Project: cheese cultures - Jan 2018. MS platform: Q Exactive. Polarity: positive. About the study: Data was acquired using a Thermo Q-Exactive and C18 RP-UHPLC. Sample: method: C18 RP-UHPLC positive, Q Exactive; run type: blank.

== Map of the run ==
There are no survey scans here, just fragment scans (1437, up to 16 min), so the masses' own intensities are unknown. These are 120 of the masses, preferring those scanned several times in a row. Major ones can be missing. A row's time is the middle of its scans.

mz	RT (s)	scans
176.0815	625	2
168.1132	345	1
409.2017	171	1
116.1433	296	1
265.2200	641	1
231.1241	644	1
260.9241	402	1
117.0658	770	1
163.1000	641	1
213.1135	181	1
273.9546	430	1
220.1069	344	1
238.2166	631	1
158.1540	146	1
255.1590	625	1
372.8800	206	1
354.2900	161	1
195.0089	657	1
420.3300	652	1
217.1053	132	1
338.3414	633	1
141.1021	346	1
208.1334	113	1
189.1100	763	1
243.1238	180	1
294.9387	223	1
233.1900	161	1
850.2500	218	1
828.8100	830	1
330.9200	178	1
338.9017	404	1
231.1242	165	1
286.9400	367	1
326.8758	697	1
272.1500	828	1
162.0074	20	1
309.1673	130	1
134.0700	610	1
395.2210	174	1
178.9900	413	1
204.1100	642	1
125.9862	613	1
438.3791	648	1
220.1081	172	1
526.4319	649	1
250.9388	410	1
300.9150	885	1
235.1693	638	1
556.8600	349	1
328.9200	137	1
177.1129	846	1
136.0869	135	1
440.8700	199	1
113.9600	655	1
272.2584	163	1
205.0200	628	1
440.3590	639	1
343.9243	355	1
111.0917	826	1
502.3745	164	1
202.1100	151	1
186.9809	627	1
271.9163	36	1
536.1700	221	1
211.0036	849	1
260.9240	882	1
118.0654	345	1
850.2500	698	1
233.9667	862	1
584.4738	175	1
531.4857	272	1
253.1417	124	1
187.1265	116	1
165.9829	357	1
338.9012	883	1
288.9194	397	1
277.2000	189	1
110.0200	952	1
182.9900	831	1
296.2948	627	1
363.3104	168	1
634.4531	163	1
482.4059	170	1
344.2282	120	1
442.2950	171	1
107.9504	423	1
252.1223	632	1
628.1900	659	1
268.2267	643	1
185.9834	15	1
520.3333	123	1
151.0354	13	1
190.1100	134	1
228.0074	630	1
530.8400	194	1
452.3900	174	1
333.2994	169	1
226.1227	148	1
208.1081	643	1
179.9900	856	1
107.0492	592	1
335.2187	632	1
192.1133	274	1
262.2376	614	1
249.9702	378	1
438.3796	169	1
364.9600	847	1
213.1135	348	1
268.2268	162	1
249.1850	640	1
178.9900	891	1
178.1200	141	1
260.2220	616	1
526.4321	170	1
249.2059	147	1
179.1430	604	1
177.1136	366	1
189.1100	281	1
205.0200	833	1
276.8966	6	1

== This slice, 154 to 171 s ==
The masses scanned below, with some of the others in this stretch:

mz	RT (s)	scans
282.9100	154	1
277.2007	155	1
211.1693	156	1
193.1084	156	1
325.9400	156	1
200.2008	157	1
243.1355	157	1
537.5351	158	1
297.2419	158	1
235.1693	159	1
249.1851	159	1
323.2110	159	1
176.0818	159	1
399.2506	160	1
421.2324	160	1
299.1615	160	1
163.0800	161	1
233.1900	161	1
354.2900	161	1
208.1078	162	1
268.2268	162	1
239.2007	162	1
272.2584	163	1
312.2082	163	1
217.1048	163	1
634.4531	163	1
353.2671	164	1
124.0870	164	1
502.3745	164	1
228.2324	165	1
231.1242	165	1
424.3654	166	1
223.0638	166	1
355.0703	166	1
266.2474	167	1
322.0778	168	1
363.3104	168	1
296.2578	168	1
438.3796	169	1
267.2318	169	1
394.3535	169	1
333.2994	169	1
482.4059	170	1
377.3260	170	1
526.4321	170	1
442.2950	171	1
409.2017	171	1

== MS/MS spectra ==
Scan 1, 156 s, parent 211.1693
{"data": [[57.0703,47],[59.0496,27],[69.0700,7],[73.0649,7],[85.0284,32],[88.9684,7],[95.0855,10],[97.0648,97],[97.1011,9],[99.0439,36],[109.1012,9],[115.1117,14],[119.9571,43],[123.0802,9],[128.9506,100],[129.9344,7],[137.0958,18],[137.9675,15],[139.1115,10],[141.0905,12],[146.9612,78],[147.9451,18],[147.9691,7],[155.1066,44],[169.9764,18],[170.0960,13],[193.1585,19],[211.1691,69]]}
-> Ion C13H23O2+, likely [M+H]+ of C13H22O2; structure open.
Annotated peaks:
- 57.0703 = C4H9+
- 59.0496 = C3H7O+
- 69.0700 = C5H9+
- 73.0649 = C4H9O+
- 85.0284 = C4H5O2+
- 95.0855 = C7H11+
- 97.0648 = C6H9O+
- 97.1011 = C7H13+
- 99.0439 = C5H7O2+
- 109.1012 = C8H13+
- 115.1117 = C7H15O+ (loss of C6H8O)
- 123.0802 = C8H11O+ (loss of C5H12O)
- 137.0958 = C9H13O+ (loss of C4H10O)
- 139.1115 = C9H15O+ (loss of C4H8O)
- 141.0905 = C8H13O2+ (loss of C5H10)
- 155.1066 = C9H15O2+ (loss of C4H8)
- 193.1585 = C13H21O+ (loss of H2O)
- 211.1691 = precursor

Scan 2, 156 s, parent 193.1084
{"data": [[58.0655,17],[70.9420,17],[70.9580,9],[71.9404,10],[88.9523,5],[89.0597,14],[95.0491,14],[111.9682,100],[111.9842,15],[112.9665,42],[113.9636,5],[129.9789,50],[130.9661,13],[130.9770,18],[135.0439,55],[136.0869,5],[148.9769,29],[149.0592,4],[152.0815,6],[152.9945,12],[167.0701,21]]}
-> Best ion formula, uncertain: C9H13N4O+. This ion alone may not settle the call. Some main peaks are unassigned, so the spectrum may be mixed.

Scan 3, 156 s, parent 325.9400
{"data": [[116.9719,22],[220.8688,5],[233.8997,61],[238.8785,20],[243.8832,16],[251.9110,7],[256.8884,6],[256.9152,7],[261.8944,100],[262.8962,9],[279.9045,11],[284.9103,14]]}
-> Likely inorganic or metal-containing ion.

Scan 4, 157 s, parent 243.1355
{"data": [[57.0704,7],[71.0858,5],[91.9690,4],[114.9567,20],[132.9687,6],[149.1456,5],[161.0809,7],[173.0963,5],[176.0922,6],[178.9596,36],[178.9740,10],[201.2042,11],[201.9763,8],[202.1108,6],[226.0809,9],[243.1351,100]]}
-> Best ion formula, uncertain: C14H20NaO2+. This ion alone may not settle the call.

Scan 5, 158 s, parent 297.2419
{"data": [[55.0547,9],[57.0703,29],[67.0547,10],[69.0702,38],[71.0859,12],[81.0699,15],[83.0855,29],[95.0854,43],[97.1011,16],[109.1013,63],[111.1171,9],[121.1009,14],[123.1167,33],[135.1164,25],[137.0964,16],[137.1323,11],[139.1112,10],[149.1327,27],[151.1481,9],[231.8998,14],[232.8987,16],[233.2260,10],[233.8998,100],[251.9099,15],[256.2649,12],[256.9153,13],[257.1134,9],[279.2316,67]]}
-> Ion formula C18H33O3+; adduct and structure open.
Annotated peaks:
- 55.0547 = C4H7+
- 57.0703 = C4H9+
- 67.0547 = C5H7+
- 69.0702 = C5H9+
- 71.0859 = C5H11+
- 81.0699 = C6H9+
- 83.0855 = C6H11+
- 95.0854 = C7H11+
- 97.1011 = C7H13+
- 109.1013 = C8H13+
- 111.1171 = C8H15+
- 121.1009 = C9H13+
- 123.1167 = C9H15+
- 135.1164 = C10H15+
- 137.0964 = C9H13O+
- 137.1323 = C10H17+
- 139.1112 = C9H15O+
- 149.1327 = C11H17+
- 151.1481 = C11H19+
- 233.2260 = C17H29+ (loss of CH2O2 + H2O)
- 279.2316 = C18H31O2+ (loss of H2O)

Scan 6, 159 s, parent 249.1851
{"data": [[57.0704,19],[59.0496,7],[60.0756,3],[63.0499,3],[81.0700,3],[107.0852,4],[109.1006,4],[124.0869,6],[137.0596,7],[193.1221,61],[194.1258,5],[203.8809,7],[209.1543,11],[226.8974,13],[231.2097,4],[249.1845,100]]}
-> Tentatively 3',5'-Bis(tert-butyl)-4'-hydroxyacetophenone, CC(=O)c1cc(C(C)(C)C)c(O)c(C(C)(C)C)c1 or a related isomer (C16H24O2, [M+H]+).
Possible structures for C16H24O2 [M+H]+ (probability):
- 3',5'-Bis(tert-butyl)-4'-hydroxyacetophenone, CC(=O)c1cc(C(C)(C)C)c(O)c(C(C)(C)C)c1: 0.28
- none of these: 0.72
Annotated peaks:
- 57.0704 = C4H9+
- 59.0496 = C3H7O+
- 81.0700 = C6H9+
- 107.0852 = C8H11+
- 109.1006 = C8H13+
- 137.0596 = C8H9O2+
- 193.1221 = C12H17O2+ (loss of C4H8)
- 209.1543 = C13H21O2+ (loss of C3H4)
- 249.1845 = precursor

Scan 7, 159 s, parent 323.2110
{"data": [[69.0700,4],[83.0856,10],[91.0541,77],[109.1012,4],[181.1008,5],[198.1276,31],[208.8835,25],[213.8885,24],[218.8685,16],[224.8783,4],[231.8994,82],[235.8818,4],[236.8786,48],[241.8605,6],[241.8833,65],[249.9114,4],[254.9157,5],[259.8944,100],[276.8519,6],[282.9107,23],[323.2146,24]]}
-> No confident match or formula.

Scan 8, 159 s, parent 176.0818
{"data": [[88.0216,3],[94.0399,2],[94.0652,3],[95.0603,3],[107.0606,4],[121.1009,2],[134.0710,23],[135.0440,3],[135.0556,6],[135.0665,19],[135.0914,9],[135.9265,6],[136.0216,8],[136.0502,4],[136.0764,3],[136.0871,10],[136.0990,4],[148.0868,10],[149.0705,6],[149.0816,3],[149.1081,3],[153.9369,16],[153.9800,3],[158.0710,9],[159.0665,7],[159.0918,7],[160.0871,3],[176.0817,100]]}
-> Ion C9H10N3O+, likely [M+H]+ of C9H9N3O; structure open.

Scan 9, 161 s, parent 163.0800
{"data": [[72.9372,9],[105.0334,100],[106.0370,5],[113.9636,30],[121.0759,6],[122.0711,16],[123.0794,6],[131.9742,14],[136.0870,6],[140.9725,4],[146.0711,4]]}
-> No annotation.

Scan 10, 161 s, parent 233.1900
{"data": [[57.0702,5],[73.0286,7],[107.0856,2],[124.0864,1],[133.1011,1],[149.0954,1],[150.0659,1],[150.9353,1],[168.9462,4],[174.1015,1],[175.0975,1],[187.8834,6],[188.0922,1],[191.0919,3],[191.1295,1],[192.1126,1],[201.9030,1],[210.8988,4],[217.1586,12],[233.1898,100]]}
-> Ion formula C16H25O+; adduct and structure open. A better scan would help confirm this.

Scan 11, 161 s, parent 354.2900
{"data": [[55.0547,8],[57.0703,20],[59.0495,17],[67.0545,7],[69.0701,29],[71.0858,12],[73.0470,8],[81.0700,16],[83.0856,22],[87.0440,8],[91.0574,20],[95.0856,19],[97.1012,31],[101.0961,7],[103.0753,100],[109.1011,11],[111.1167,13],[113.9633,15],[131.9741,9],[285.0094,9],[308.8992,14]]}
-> No confident match or formula.

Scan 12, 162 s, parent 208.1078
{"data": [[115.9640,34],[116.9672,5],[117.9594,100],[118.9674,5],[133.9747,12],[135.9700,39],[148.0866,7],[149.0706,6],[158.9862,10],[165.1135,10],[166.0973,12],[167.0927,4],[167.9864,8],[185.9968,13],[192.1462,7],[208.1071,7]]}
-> Best ion formula, uncertain: C10H14N3O2+. The call may need more than this one scan. Some main peaks are unassigned, so the spectrum may be mixed.

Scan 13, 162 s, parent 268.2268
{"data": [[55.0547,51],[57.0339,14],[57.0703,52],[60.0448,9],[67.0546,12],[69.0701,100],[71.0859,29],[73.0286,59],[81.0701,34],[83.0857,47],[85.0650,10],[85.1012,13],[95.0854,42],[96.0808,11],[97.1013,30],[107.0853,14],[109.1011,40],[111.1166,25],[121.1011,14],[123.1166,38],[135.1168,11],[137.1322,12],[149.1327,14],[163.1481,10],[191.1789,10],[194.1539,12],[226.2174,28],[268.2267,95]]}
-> Best ion formula, uncertain: C16H30NO2+.
Annotated peaks:
- 55.0547 = C4H7+
- 57.0339 = C3H5O+
- 57.0703 = C4H9+
- 60.0448 = C2H6NO+
- 67.0546 = C5H7+
- 69.0701 = C5H9+
- 71.0859 = C5H11+
- 73.0286 = C3H5O2+
- 81.0701 = C6H9+
- 83.0857 = C6H11+
- 85.0650 = C5H9O+
- 85.1012 = C6H13+
- 95.0854 = C7H11+
- 96.0808 = C6H10N+
- 97.1013 = C7H13+
- 107.0853 = C8H11+
- 109.1011 = C8H13+
- 111.1166 = C8H15+
- 121.1011 = C9H13+
- 123.1166 = C9H15+
- 135.1168 = C10H15+
- 137.1322 = C10H17+
- 149.1327 = C11H17+
- 163.1481 = C12H19+
- 191.1789 = C14H23+ (loss of C2H7NO2)
- 194.1539 = C12H20NO+ (loss of C4H10O)
- 226.2174 = C14H28NO+ (loss of C2H2O)
- 268.2267 = precursor

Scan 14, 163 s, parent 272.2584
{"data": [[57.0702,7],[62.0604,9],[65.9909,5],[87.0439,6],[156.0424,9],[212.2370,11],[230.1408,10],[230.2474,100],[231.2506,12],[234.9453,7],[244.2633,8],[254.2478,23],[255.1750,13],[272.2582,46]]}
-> Tentatively N-dodecyl-N-(2-hydroxyethyl)acetamide, CCCCCCCCCCCCN(CCO)C(C)=O or a related isomer (C16H33NO2, [M+H]+).
Possible structures for C16H33NO2 [M+H]+ (probability):
- N-dodecyl-N-(2-hydroxyethyl)acetamide, CCCCCCCCCCCCN(CCO)C(C)=O: 0.39
- none of these: 0.61
Annotated peaks:
- 57.0702 = C4H9+
- 62.0604 = C2H8NO+
- 87.0439 = C4H7O2+
- 212.2370 = C14H30N+ (loss of C2H4O2)
- 230.2474 = C14H32NO+ (loss of C2H2O)
- 244.2633 = C15H34NO+ (loss of CO)
- 254.2478 = C16H32NO+ (loss of H2O)
- 272.2582 = precursor

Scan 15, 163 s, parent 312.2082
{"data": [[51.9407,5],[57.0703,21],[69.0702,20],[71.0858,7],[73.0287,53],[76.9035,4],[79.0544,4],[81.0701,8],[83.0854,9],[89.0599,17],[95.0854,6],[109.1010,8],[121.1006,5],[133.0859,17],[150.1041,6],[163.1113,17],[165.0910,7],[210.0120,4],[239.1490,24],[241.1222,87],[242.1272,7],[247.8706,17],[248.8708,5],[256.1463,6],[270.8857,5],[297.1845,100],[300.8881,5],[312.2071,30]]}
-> No confident match or formula.

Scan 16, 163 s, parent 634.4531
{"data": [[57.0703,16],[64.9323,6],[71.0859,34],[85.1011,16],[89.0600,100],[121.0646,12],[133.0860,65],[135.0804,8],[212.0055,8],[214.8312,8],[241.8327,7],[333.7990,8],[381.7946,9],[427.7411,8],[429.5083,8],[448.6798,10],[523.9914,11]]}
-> Likely Nonoxynol-9, CCCCCCCCCc1ccc(OCCOCCOCCOCCOCCOCCOCCOCCOCCO)cc1 (C33H60O10, [M+NH4]+).
Possible structures for C33H60O10 [M+NH4]+ (probability):
- Nonoxynol-9, CCCCCCCCCc1ccc(OCCOCCOCCOCCOCCOCCOCCOCCOCCO)cc1: 0.71
- none of these: 0.29
Annotated peaks:
- 57.0703 = C4H9+ (*CCCC)
- 71.0859 = C5H11+ (*CCCCC)
- 85.1011 = C6H13+ (*CCCCCC)
- 89.0600 = C4H9O2+ (*CCOCCO)
- 121.0646 = C8H9O+
- 133.0860 = C6H13O3+ (*CCOCCOCCO)
- 135.0804 = C9H11O+

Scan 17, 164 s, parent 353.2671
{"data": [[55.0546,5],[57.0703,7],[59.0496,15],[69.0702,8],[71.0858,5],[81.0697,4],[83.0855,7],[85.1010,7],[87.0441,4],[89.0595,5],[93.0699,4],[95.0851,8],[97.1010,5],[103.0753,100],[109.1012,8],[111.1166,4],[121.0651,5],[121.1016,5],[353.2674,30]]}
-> Best ion formula, uncertain: C21H37O4+. A better scan would help confirm this.
Annotated peaks:
- 55.0546 = C4H7+
- 57.0703 = C4H9+
- 59.0496 = C3H7O+
- 69.0702 = C5H9+
- 71.0858 = C5H11+
- 81.0697 = C6H9+
- 83.0855 = C6H11+
- 85.1010 = C6H13+
- 87.0441 = C4H7O2+
- 93.0699 = C7H9+
- 95.0851 = C7H11+
- 97.1010 = C7H13+
- 103.0753 = C5H11O2+
- 109.1012 = C8H13+
- 111.1166 = C8H15+
- 121.0651 = C8H9O+
- 121.1016 = C9H13+
- 353.2674 = precursor

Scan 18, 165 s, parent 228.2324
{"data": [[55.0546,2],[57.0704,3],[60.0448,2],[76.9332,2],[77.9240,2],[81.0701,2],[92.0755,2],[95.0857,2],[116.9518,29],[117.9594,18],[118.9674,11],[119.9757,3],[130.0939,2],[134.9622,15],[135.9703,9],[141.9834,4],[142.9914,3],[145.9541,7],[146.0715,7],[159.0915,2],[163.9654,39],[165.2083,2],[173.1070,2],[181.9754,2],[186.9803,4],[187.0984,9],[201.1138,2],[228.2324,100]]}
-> Likely inorganic or metal-containing ion.

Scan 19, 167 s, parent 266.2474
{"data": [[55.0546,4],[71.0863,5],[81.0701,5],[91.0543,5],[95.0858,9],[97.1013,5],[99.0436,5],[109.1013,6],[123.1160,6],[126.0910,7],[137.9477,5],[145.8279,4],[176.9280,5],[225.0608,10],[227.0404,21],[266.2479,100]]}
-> Best ion formula, uncertain: C17H32NO+.
Annotated peaks:
- 55.0546 = C4H7+
- 71.0863 = C5H11+
- 81.0701 = C6H9+
- 91.0543 = C7H7+
- 95.0858 = C7H11+
- 97.1013 = C7H13+
- 109.1013 = C8H13+
- 123.1160 = C9H15+
- 126.0910 = C7H12NO+
- 266.2479 = precursor

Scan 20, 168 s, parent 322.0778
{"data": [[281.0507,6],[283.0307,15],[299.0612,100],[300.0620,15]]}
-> Likely siloxane background ion.

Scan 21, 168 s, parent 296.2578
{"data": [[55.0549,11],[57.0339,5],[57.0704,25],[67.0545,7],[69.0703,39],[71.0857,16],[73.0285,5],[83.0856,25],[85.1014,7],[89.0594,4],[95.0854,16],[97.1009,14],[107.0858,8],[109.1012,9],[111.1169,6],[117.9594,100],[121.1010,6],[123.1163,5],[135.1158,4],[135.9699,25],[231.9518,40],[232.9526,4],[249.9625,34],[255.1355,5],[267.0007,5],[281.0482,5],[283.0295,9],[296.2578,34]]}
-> Not annotated.

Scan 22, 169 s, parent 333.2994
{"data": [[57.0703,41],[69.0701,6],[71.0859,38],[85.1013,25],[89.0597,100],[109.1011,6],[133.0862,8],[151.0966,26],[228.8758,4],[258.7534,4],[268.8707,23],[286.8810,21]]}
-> Tentatively 2-[2-(2-tridecoxyethoxy)ethoxy]ethanol, CCCCCCCCCCCCCOCCOCCOCCO or a related isomer (C19H40O4, [M+H]+). Class: Organooxygen compounds.
Possible structures for C19H40O4 [M+H]+ (probability):
- 2-[2-(2-tridecoxyethoxy)ethoxy]ethanol, CCCCCCCCCCCCCOCCOCCOCCO: 0.37
- 2-[2-[2-(11-methyldodecoxy)ethoxy]ethoxy]ethanol, CC(C)CCCCCCCCCCOCCOCCOCCO: 0.04
- none of these: 0.59
Annotated peaks:
- 57.0703 = C4H9+
- 69.0701 = C5H9+
- 71.0859 = C5H11+
- 85.1013 = C6H13+
- 109.1011 = C8H13+
- 151.0966 = C6H15O4+

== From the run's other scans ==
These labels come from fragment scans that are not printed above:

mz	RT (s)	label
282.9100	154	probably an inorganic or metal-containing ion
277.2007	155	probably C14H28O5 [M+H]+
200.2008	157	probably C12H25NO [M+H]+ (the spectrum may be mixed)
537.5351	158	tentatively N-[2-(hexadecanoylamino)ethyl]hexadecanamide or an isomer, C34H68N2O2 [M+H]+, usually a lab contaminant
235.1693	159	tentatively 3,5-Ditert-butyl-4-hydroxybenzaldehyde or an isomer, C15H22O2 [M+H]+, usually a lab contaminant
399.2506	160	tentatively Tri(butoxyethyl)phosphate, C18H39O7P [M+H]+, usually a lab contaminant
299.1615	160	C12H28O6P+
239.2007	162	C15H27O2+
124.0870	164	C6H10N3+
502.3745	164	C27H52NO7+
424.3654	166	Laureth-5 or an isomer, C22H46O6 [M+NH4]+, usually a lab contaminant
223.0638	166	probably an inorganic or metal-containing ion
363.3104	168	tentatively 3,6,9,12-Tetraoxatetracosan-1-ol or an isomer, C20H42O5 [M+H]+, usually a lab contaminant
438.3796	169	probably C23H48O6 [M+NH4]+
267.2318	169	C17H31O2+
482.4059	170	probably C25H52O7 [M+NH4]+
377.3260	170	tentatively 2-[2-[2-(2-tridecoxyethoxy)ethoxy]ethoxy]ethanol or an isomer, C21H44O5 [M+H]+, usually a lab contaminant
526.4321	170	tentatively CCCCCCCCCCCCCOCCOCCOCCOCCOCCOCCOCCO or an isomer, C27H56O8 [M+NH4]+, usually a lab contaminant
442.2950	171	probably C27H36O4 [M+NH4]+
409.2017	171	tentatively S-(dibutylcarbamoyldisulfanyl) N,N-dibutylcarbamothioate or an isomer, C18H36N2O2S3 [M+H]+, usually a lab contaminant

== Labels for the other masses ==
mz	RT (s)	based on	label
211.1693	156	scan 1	probably C13H22O2 [M+H]+
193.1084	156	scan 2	tentatively C9H13N4O+ (the spectrum may be mixed)
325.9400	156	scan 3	probably an inorganic or metal-containing ion
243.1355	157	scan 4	tentatively C14H20NaO2+
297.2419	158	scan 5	C18H33O3+
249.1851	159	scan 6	tentatively 3',5'-Bis(tert-butyl)-4'-hydroxyacetophenone or an isomer, C16H24O2 [M+H]+, usually a lab contaminant
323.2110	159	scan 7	unassigned
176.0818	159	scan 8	probably C9H9N3O [M+H]+
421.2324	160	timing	probably [M+Na]+ of the molecule that gives 399.2506 (tentatively Tri(butoxyethyl)phosphate), usually a lab contaminant
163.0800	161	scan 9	unassigned
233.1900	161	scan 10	probably C16H25O+
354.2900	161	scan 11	unassigned
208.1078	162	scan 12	tentatively C10H14N3O2+ (the spectrum may be mixed)
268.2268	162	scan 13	tentatively C16H30NO2+
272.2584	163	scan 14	tentatively N-dodecyl-N-(2-hydroxyethyl)acetamide or an isomer, C16H33NO2 [M+H]+, usually a lab contaminant
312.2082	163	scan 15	unassigned
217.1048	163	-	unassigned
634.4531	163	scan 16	likely Nonoxynol-9, C33H60O10 [M+NH4]+, usually a lab contaminant
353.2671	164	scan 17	tentatively C21H37O4+
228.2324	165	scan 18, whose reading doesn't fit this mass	unassigned
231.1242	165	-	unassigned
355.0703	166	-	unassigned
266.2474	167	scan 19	tentatively C17H32NO+
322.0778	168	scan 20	probably a siloxane background ion
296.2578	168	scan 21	unassigned
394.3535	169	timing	probably [M+NH4]+ of the molecule that gives 377.3260 (C21H44O5), usually a lab contaminant
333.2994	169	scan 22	tentatively 2-[2-(2-tridecoxyethoxy)ethoxy]ethanol or an isomer, C19H40O4 [M+H]+, usually a lab contaminant

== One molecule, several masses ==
- At 160 s, 2 masses probably come from one molecule, tentatively Tri(butoxyethyl)phosphate (C18H39O7P), usually a lab contaminant: 399.2506 [M+H]+ and 421.2324 [M+Na]+.
- At 170 s, 2 masses probably come from one molecule, tentatively 2-[2-[2-(2-tridecoxyethoxy)ethoxy]ethoxy]ethanol or an isomer (C21H44O5), usually a lab contaminant: 377.3260 [M+H]+ and 394.3535 [M+NH4]+.